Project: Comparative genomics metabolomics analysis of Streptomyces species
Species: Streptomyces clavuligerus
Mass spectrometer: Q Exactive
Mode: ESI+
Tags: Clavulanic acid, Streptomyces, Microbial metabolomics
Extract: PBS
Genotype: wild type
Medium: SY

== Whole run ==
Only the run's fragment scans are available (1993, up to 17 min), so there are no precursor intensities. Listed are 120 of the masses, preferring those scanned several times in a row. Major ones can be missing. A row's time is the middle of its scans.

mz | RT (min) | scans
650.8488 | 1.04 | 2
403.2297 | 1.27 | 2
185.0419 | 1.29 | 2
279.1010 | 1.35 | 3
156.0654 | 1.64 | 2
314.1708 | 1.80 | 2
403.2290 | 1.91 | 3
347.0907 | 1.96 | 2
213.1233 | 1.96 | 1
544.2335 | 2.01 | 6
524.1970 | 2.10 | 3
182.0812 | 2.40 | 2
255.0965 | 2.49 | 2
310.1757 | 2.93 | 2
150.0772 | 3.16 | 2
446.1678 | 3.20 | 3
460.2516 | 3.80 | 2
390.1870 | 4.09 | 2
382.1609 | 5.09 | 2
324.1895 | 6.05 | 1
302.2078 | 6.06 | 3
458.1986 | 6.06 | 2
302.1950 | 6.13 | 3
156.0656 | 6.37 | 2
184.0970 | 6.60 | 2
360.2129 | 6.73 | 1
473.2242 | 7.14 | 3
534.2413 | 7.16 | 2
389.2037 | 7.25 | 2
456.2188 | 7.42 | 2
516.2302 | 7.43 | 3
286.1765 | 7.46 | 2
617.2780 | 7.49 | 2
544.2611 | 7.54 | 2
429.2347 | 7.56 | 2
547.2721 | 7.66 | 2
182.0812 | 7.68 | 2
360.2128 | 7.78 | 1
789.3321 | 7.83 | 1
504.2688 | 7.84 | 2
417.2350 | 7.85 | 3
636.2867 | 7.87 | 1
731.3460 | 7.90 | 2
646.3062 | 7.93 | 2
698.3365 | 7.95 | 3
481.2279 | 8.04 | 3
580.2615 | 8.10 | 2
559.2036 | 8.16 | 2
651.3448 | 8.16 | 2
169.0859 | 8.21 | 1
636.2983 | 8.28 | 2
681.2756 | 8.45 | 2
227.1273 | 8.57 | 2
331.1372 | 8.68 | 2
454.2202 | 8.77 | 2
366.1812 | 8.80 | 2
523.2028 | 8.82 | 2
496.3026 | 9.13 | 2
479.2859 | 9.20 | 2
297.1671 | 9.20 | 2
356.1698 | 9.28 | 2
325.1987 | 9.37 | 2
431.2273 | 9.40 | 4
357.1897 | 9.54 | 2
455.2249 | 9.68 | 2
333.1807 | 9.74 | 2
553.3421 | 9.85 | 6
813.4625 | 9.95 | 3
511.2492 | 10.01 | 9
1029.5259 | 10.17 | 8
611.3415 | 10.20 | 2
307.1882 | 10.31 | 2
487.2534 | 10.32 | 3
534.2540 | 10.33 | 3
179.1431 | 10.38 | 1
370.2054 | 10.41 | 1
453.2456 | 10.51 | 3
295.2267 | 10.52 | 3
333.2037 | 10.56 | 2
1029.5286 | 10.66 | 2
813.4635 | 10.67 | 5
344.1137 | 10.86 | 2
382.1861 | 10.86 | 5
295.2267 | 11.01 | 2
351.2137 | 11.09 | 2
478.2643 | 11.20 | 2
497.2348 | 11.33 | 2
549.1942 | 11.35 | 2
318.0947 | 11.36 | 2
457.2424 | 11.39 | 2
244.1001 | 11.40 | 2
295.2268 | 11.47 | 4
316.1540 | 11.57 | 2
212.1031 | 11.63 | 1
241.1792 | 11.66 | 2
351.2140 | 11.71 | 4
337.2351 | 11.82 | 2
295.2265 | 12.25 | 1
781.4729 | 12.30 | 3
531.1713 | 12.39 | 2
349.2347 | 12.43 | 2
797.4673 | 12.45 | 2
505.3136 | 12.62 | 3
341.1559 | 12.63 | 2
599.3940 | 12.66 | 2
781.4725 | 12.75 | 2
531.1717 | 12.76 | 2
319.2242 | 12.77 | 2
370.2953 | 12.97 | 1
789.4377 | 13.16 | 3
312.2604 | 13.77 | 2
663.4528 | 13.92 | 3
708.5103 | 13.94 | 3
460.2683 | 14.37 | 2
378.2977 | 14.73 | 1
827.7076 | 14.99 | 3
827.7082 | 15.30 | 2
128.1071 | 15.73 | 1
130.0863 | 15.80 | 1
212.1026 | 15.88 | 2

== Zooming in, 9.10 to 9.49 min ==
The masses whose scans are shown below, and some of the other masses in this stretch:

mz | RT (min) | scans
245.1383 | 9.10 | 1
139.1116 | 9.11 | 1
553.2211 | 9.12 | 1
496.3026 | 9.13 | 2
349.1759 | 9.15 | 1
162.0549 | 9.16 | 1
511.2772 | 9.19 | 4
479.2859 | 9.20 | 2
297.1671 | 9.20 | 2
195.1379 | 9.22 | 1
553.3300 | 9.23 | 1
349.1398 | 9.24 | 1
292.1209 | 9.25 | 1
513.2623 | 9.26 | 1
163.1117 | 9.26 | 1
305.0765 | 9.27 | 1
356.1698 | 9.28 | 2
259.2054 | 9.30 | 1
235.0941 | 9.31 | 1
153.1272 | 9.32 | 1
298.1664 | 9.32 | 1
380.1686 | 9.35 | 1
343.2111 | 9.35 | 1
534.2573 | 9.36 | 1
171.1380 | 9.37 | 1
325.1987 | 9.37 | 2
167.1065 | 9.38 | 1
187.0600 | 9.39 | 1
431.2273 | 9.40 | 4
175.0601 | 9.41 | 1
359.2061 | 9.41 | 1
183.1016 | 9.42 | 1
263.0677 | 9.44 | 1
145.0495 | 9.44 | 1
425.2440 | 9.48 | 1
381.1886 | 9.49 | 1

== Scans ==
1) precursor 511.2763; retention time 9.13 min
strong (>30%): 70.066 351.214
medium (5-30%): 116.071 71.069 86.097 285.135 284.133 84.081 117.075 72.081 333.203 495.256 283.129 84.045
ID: Small ions: 116.071 C5H10NO2+, 86.097 C5H12N+, 84.081 C5H10N+, 84.045 C4H6NO+, 72.081 C4H10N+. Possible markers: 86.097 (leucine or isoleucine immonium). No formula scored well. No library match.

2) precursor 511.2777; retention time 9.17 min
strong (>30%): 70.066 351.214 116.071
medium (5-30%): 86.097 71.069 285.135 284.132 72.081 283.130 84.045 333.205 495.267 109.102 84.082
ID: Small ions: 116.071 C5H10NO2+, 109.102 C8H13+, 86.097 C5H12N+, 72.081 C4H10N+. Possible markers: 86.097 (leucine or isoleucine immonium). No formula scored well. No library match.

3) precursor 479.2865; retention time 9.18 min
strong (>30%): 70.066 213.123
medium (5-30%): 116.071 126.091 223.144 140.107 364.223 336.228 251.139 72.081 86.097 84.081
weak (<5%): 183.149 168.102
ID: Small ions: 140.107 C8H14NO+, 126.091 C7H12NO+, 116.071 C5H10NO2+, 86.097 C5H12N+, 84.081 C5H10N+. No formula scored well. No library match.

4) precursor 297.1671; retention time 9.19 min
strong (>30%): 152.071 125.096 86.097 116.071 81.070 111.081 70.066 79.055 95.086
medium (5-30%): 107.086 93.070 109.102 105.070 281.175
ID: Small ions: 125.096 C8H13O+, 116.071 C5H10NO2+, 111.081 C7H11O+, 109.102 C8H13+, 107.086 C8H11+, 105.070 C8H9+, 95.086 C7H11+, 93.070 C7H9+, 86.097 C5H12N+, 81.070 C6H9+, 79.055 C6H7+. Possible markers: 86.097 (leucine or isoleucine immonium). No formula scored well. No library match.

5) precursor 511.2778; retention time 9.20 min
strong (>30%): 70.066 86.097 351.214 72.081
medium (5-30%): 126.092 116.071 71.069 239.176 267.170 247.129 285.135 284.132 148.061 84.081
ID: Small ions: 148.061 C5H10NO4+, 126.092 C7H12NO+, 116.071 C5H10NO2+, 86.097 C5H12N+, 84.081 C5H10N+. Possible markers: 86.097 (leucine or isoleucine immonium). No formula scored well. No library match.

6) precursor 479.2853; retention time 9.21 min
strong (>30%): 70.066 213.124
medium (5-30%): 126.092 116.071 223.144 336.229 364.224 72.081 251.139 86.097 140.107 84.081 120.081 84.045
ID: Small ions: 140.107 C8H14NO+, 126.092 C7H12NO+, 120.081 C8H10N+, 116.071 C5H10NO2+, 86.097 C5H12N+, 84.081 C5H10N+, 84.045 C4H6NO+, 72.081 C4H10N+. No formula scored well. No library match.

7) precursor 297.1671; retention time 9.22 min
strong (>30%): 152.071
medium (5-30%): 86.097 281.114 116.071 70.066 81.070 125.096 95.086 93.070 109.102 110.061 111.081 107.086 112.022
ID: Small ions: 125.096 C8H13O+, 116.071 C5H10NO2+, 111.081 C7H11O+, 110.061 C6H8NO+, 109.102 C8H13+, 107.086 C8H11+, 95.086 C7H11+, 93.070 C7H9+, 86.097 C5H12N+, 81.070 C6H9+, 70.066 C4H8N+. Possible markers: 86.097 (leucine or isoleucine immonium). No formula scored well. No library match.

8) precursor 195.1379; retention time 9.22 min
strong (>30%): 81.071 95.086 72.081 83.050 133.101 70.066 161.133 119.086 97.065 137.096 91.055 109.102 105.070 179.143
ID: Small ions: 161.133 C12H17+, 137.096 C9H13O+, 133.101 C10H13+, 119.086 C9H11+, 109.102 C8H13+, 105.070 C8H9+, 97.065 C6H9O+, 95.086 C7H11+, 91.055 C7H7+, 83.050 C5H7O+, 81.071 C6H9+. Possible markers: 91.055 (benzyl or tropylium). No formula scored well. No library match.

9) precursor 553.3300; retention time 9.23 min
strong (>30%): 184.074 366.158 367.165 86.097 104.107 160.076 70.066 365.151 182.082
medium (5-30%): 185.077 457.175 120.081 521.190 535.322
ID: Precursor loses H2O to 535.322. Small ions: 120.081 C8H10N+, 104.107 C5H14NO+, 86.097 C5H12N+. Possible markers: 120.081 (phenylalanine immonium), 104.107 (choline). No formula scored well. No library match.

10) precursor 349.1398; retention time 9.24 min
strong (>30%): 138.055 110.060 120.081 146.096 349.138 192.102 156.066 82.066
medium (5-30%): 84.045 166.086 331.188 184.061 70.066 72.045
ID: Tentative composition C17H21N2O6+.
Annotated peaks: 349.138 = C17H21N2O6+ (precursor); 192.102 = C11H14NO2+; 184.061 = C8H10NO4+; 166.086 = C9H12NO2+; 156.066 = C7H10NO3+; 146.096 = C10H12N+; 138.055 = C7H8NO2+; 120.081 = C8H10N+; 110.060 = C6H8NO+; 84.045 = C4H6NO+; 82.066 = C5H8N+; 72.045 = C3H6NO+; 70.066 = C4H8N+

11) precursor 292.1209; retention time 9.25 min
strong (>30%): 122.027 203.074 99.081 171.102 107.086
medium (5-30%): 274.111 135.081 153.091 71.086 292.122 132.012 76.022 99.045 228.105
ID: Likely formula C12H21NO5S ([M+H]+, ion C12H22NO5S+).
Annotated peaks: 292.122 = C12H22NO5S+ (precursor); 274.111 = C12H20NO4S+ loss of H2O; 228.105 = C11H18NO2S+ loss of CH2O2 + H2O; 203.074 = C9H15O3S+ loss of C3H7NO2; 171.102 = C9H15O3+; 153.091 = C9H13O2+; 135.081 = C9H11O+; 132.012 = C4H6NO2S+; 122.027 = C3H8NO2S+; 107.086 = C8H11+; 99.081 = C6H11O+; 99.045 = C5H7O2+; 76.022 = C2H6NS+; 71.086 = C5H11+

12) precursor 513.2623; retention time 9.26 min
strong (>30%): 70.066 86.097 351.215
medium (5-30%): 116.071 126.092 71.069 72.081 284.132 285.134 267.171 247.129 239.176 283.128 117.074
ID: Small ions: 126.092 C7H12NO+, 116.071 C5H10NO2+, 86.097 C5H12N+, 72.081 C4H10N+. Possible markers: 86.097 (leucine or isoleucine immonium). No formula scored well. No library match.

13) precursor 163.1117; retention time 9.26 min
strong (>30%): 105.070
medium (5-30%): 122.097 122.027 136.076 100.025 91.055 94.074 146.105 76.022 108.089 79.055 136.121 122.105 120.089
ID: Likely formula C11H14O ([M+H]+, ion C11H15O+).
Annotated peaks: 105.070 = C8H9+ loss of C3H6O; 91.055 = C7H7+ loss of C4H8O; 79.055 = C6H7+ loss of C5H8O
Candidates for C11H14O [M+H]+, with the chance of each: 0.10 CC1=CC2=CC(=O)CCC2CC1; 0.05 4-(4-Methylphenyl)-2-butanone, CC(=O)CCc1ccc(C)cc1; 0.05 Cc1ccc(CC(C)C=O)cc1; 0.80 not listed

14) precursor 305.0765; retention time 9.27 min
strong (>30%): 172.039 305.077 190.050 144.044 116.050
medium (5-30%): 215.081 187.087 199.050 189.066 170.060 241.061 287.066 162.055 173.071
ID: [M+H]+ of C14H12N2O6; a weak lead is 2-(2-oxo-1,2-dihydroquinoline-4-carboxamido)succinic acid, O=C(O)CC(NC(=O)c1cc(O)nc2ccccc12)C(=O)O or something close to it.
Annotated peaks: 305.077 = C14H13N2O6+ (precursor); 287.066 = C14H11N2O5+ loss of H2O; 241.061 = C13H9N2O3+ loss of CH2O2 + H2O; 215.081 = C12H11N2O2+ loss of C2H2O4; 199.050 = C11H7N2O2+; 190.050 = C10H8NO3+; 189.066 = C10H9N2O2+; 187.087 = C11H11N2O+; 173.071 = C10H9N2O+; 172.039 = C10H6NO2+; 170.060 = C11H8NO+; 162.055 = C9H8NO2+; 144.044 = C9H6NO+; 116.050 = C8H6N+
Candidates for C14H12N2O6 [M+H]+, with the chance of each: 0.30 2-(2-oxo-1,2-dihydroquinoline-4-carboxamido)succinic acid, O=C(O)CC(NC(=O)c1cc(O)nc2ccccc12)C(=O)O; 0.70 not listed

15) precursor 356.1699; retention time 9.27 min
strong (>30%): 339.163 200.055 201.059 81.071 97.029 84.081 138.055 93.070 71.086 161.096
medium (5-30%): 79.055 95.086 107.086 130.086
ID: Small ions: 161.096 C11H13O+, 138.055 C7H8NO2+, 130.086 C6H12NO2+, 107.086 C8H11+, 97.029 C5H5O2+, 95.086 C7H11+, 93.070 C7H9+, 84.081 C5H10N+, 81.071 C6H9+. Possible markers: 84.081 (lysine or pipecolate immonium). No formula scored well. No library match.

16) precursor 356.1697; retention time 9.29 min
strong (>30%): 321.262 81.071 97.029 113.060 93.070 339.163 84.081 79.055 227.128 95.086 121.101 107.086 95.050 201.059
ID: Precursor loses C5H7NO3 to 227.128. Small ions: 121.101 C9H13+, 113.060 C6H9O2+, 107.086 C8H11+, 97.029 C5H5O2+, 95.086 C7H11+, 95.050 C6H7O+, 93.070 C7H9+, 84.081 C5H10N+, 81.071 C6H9+, 79.055 C6H7+. Possible markers: 84.081 (lysine or pipecolate immonium). No formula scored well. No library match.

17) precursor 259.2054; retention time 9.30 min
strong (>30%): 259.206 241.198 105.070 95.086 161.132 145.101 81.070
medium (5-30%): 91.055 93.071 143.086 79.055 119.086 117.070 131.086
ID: Small ions: 161.132 C12H17+, 145.101 C11H13+, 143.086 C11H11+, 131.086 C10H11+, 119.086 C9H11+, 117.070 C9H9+, 105.070 C8H9+, 95.086 C7H11+, 93.071 C7H9+, 91.055 C7H7+, 81.070 C6H9+, 79.055 C6H7+. Possible markers: 91.055 (benzyl or tropylium). No formula scored well. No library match.

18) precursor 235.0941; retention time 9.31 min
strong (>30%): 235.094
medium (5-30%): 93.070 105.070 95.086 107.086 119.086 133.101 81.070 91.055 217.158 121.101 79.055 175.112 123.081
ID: Likely formula C11H16O4 ([M+Na]+, ion C11H16NaO4+).
Annotated peaks: 235.094 = C11H16NaO4+ (precursor); 133.101 = C10H13+; 123.081 = C8H11O+; 121.101 = C9H13+; 119.086 = C9H11+; 107.086 = C8H11+; 105.070 = C8H9+; 95.086 = C7H11+; 93.070 = C7H9+; 91.055 = C7H7+; 81.070 = C6H9+; 79.055 = C6H7+

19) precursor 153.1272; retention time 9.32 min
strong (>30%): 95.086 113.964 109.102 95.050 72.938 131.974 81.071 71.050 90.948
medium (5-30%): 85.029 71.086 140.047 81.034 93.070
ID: The ion is C10H17O+.
Annotated peaks: 109.102 = C8H13+ loss of C2H4O; 95.086 = C7H11+ loss of C3H6O; 95.050 = C6H7O+ loss of C4H10; 93.070 = C7H9+ loss of C3H8O; 81.071 = C6H9+ loss of C4H8O; 81.034 = C5H5O+ loss of C5H12; 71.086 = C5H11+ loss of C5H6O; 71.050 = C4H7O+ loss of C6H10

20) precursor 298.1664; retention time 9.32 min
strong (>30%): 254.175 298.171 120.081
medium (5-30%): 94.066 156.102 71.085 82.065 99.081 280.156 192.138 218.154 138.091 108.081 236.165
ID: Precursor loses H2O to 280.156. Small ions: 156.102 C8H14NO2+, 138.091 C8H12NO+, 120.081 C8H10N+, 108.081 C7H10N+, 99.081 C6H11O+, 94.066 C6H8N+, 82.065 C5H8N+, 71.085 C5H11+. Possible markers: 120.081 (phenylalanine immonium). No formula scored well. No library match.

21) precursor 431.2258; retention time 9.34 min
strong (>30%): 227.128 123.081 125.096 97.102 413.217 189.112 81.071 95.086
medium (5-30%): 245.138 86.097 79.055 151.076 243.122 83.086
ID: Precursor loses H2O to 413.217. Small ions: 125.096 C8H13O+, 123.081 C8H11O+, 97.102 C7H13+, 95.086 C7H11+, 86.097 C5H12N+, 83.086 C6H11+, 81.071 C6H9+, 79.055 C6H7+. Possible markers: 86.097 (leucine or isoleucine immonium). No formula scored well. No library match.

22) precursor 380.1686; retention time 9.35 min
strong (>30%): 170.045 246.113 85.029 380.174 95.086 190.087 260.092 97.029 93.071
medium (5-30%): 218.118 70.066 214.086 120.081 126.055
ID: Precursor loses C6H10O5 to 218.118. Small ions: 126.055 C6H8NO2+, 120.081 C8H10N+, 97.029 C5H5O2+, 95.086 C7H11+, 93.071 C7H9+, 85.029 C4H5O2+. Possible markers: 120.081 (phenylalanine immonium). No formula scored well. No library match.

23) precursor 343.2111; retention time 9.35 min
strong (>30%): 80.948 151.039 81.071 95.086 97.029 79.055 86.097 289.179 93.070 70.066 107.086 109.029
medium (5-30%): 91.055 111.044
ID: Precursor loses 3 H2O to 289.179. Small ions: 111.044 C6H7O2+, 109.029 C6H5O2+, 97.029 C5H5O2+, 95.086 C7H11+, 93.070 C7H9+, 91.055 C7H7+, 86.097 C5H12N+. Possible markers: 91.055 (benzyl or tropylium), 86.097 (leucine or isoleucine immonium). No formula scored well. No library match.

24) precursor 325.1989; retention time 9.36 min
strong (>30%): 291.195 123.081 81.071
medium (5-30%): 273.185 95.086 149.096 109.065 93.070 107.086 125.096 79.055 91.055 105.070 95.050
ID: Tentative composition C16H30NaO5+. This spectrum alone may not be enough to confirm it.
Annotated peaks: 149.096 = C10H13O+; 125.096 = C8H13O+; 123.081 = C8H11O+; 109.065 = C7H9O+; 107.086 = C8H11+; 105.070 = C8H9+; 95.086 = C7H11+; 95.050 = C6H7O+; 93.070 = C7H9+; 91.055 = C7H7+; 81.071 = C6H9+; 79.055 = C6H7+

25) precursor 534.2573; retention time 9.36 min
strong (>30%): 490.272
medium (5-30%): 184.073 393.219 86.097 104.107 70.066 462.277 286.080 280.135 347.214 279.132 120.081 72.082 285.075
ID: Small ions: 120.081 C8H10N+, 104.107 C5H14NO+, 86.097 C5H12N+. Possible markers: 104.107 (choline). No formula scored well. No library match.

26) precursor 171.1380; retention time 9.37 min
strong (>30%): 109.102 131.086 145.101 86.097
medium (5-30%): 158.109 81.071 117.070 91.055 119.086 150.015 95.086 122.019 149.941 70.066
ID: Small ions: 109.102 C8H13+, 95.086 C7H11+, 81.071 C6H9+. No formula scored well. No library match.

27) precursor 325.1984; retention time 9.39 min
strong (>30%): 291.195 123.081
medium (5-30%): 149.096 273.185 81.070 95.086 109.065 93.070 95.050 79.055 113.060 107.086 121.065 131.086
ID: Small ions: 131.086 C10H11+, 123.081 C8H11O+, 121.065 C8H9O+, 113.060 C6H9O2+, 109.065 C7H9O+, 107.086 C8H11+, 95.086 C7H11+, 95.050 C6H7O+, 93.070 C7H9+, 81.070 C6H9+, 79.055 C6H7+. No formula scored well. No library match.

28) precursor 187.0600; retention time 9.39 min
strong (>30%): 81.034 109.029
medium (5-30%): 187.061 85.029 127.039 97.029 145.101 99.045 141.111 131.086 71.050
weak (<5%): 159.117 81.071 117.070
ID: The ion is C8H11O5+.
Annotated peaks: 187.061 = C8H11O5+ (precursor); 127.039 = C6H7O3+ loss of C2H4O2; 109.029 = C6H5O2+ loss of C2H6O3; 99.045 = C5H7O2+ loss of C3H4O3; 97.029 = C5H5O2+ loss of C3H6O3; 85.029 = C4H5O2+; 81.034 = C5H5O+; 71.050 = C4H7O+
Candidates for C8H12O6 [M+H-H2O]+, with the chance of each: 0.20 CC(=O)OC1C2OCC(O2)C(O)C1O; 0.18 CC(=O)OC1C(O)C2COC(O2)C1O; 0.62 not listed

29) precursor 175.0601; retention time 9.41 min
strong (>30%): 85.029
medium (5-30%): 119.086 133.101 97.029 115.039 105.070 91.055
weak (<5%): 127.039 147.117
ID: The ion is C7H11O5+.
Annotated peaks: 127.039 = C6H7O3+ loss of CH4O2; 115.039 = C5H7O3+ loss of C2H4O2; 97.029 = C5H5O2+ loss of C2H6O3; 85.029 = C4H5O2+ loss of C3H6O3
Candidates for C7H12O6 [M+H-H2O]+, with the chance of each: 0.24 CC(=O)OC1C(CO)OC(O)C1O; 0.20 CC(=O)OC1C(O)OC(CO)C1O; 0.06 CC(=O)OC1OC(CO)C(O)C1O; 0.50 not listed

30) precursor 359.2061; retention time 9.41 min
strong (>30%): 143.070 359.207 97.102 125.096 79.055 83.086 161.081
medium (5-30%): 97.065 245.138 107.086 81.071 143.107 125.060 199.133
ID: The ion is C18H31O7+.
Annotated peaks: 359.207 = C18H31O7+ (precursor); 245.138 = C12H21O5+; 199.133 = C11H19O3+; 161.081 = C7H13O4+; 143.107 = C8H15O2+; 143.070 = C7H11O3+; 125.096 = C8H13O+; 125.060 = C7H9O2+; 107.086 = C8H11+; 97.102 = C7H13+; 97.065 = C6H9O+; 83.086 = C6H11+; 81.071 = C6H9+; 79.055 = C6H7+

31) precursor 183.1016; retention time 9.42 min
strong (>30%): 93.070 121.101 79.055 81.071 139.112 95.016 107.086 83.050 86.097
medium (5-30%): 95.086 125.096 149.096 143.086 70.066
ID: Precursor loses CO2 to 139.112. Small ions: 149.096 C10H13O+, 139.112 C9H15O+, 125.096 C8H13O+, 121.101 C9H13+, 107.086 C8H11+, 95.086 C7H11+, 93.070 C7H9+, 83.050 C5H7O+, 81.071 C6H9+, 79.055 C6H7+. No formula scored well. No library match.

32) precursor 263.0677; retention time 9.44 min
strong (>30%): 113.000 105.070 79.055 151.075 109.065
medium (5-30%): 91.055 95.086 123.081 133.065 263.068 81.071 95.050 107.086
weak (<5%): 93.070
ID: Tentative composition C10H16O6P+.
Annotated peaks: 263.068 = C10H16O6P+ (precursor); 151.075 = C9H11O2+; 133.065 = C9H9O+; 123.081 = C8H11O+; 113.000 = CH6O4P+; 109.065 = C7H9O+; 107.086 = C8H11+; 105.070 = C8H9+; 95.086 = C7H11+; 95.050 = C6H7O+; 93.070 = C7H9+; 91.055 = C7H7+; 81.071 = C6H9+; 79.055 = C6H7+
Candidates for C10H15O6P [M+H]+, with the chance of each: 0.13 COP1(=O)OCC2COC(=O)C2=C(C(C)C)O1; 0.03 CCCC1=C2C(=O)OCC2COP(=O)(OC)O1; 0.84 not listed

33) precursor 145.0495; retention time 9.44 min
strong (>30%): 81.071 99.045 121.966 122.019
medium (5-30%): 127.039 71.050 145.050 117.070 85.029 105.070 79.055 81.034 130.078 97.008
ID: The ion is C6H9O4+.

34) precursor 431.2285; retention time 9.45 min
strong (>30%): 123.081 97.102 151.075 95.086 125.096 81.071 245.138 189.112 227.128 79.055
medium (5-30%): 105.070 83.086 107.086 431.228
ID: Tentative composition C21H35O9+.
Annotated peaks: 431.228 = C21H35O9+ (precursor); 245.138 = C12H21O5+; 227.128 = C12H19O4+; 189.112 = C9H17O4+; 151.075 = C9H11O2+; 125.096 = C8H13O+; 123.081 = C8H11O+; 107.086 = C8H11+; 105.070 = C8H9+; 97.102 = C7H13+; 95.086 = C7H11+; 83.086 = C6H11+; 81.071 = C6H9+; 79.055 = C6H7+

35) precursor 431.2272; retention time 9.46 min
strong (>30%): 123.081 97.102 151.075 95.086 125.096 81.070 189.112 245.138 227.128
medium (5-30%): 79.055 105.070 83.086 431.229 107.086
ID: Tentative composition C21H35O9+.
Annotated peaks: 431.229 = C21H35O9+ (precursor); 245.138 = C12H21O5+; 227.128 = C12H19O4+; 189.112 = C9H17O4+; 151.075 = C9H11O2+; 125.096 = C8H13O+; 123.081 = C8H11O+; 107.086 = C8H11+; 105.070 = C8H9+; 97.102 = C7H13+; 95.086 = C7H11+; 83.086 = C6H11+; 81.070 = C6H9+; 79.055 = C6H7+

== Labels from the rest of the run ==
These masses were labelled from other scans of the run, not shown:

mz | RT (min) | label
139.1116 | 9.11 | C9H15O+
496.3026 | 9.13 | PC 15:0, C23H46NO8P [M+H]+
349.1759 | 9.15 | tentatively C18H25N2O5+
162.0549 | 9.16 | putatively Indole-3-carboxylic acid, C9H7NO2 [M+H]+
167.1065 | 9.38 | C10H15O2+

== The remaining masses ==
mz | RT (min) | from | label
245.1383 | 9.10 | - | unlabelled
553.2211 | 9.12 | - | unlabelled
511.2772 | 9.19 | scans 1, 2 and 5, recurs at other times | unlabelled (perhaps background, or a peak's tail)
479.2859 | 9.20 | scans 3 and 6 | unlabelled
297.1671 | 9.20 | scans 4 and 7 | unlabelled
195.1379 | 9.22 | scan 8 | unlabelled
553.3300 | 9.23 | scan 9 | unlabelled
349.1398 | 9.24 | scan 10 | tentatively C17H21N2O6+
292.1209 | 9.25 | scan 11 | probably C12H21NO5S [M+H]+
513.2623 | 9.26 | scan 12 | unlabelled
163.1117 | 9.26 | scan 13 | probably C11H14O [M+H]+
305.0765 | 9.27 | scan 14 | tentatively 2-(2-oxo-1,2-dihydroquinoline-4-carboxamido)succinic acid or an isomer, C14H12N2O6 [M+H]+
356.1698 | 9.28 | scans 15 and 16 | unlabelled
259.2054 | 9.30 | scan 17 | unlabelled
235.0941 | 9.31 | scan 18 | probably C11H16O4 [M+Na]+
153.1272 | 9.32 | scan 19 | C10H17O+
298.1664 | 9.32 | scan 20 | unlabelled
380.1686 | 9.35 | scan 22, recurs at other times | unlabelled (perhaps background, or a peak's tail)
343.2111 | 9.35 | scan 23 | unlabelled
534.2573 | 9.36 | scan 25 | unlabelled
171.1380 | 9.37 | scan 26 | unlabelled
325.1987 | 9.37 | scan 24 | tentatively C16H30NaO5+
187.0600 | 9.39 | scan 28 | C8H11O5+
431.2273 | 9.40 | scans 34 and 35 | tentatively C21H35O9+
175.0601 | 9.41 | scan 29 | C7H11O5+
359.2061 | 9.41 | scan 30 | C18H31O7+
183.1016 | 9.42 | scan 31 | unlabelled
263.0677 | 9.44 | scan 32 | tentatively C10H16O6P+
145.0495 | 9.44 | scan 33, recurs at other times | probably C6H9O4+ (perhaps background, or a peak's tail)
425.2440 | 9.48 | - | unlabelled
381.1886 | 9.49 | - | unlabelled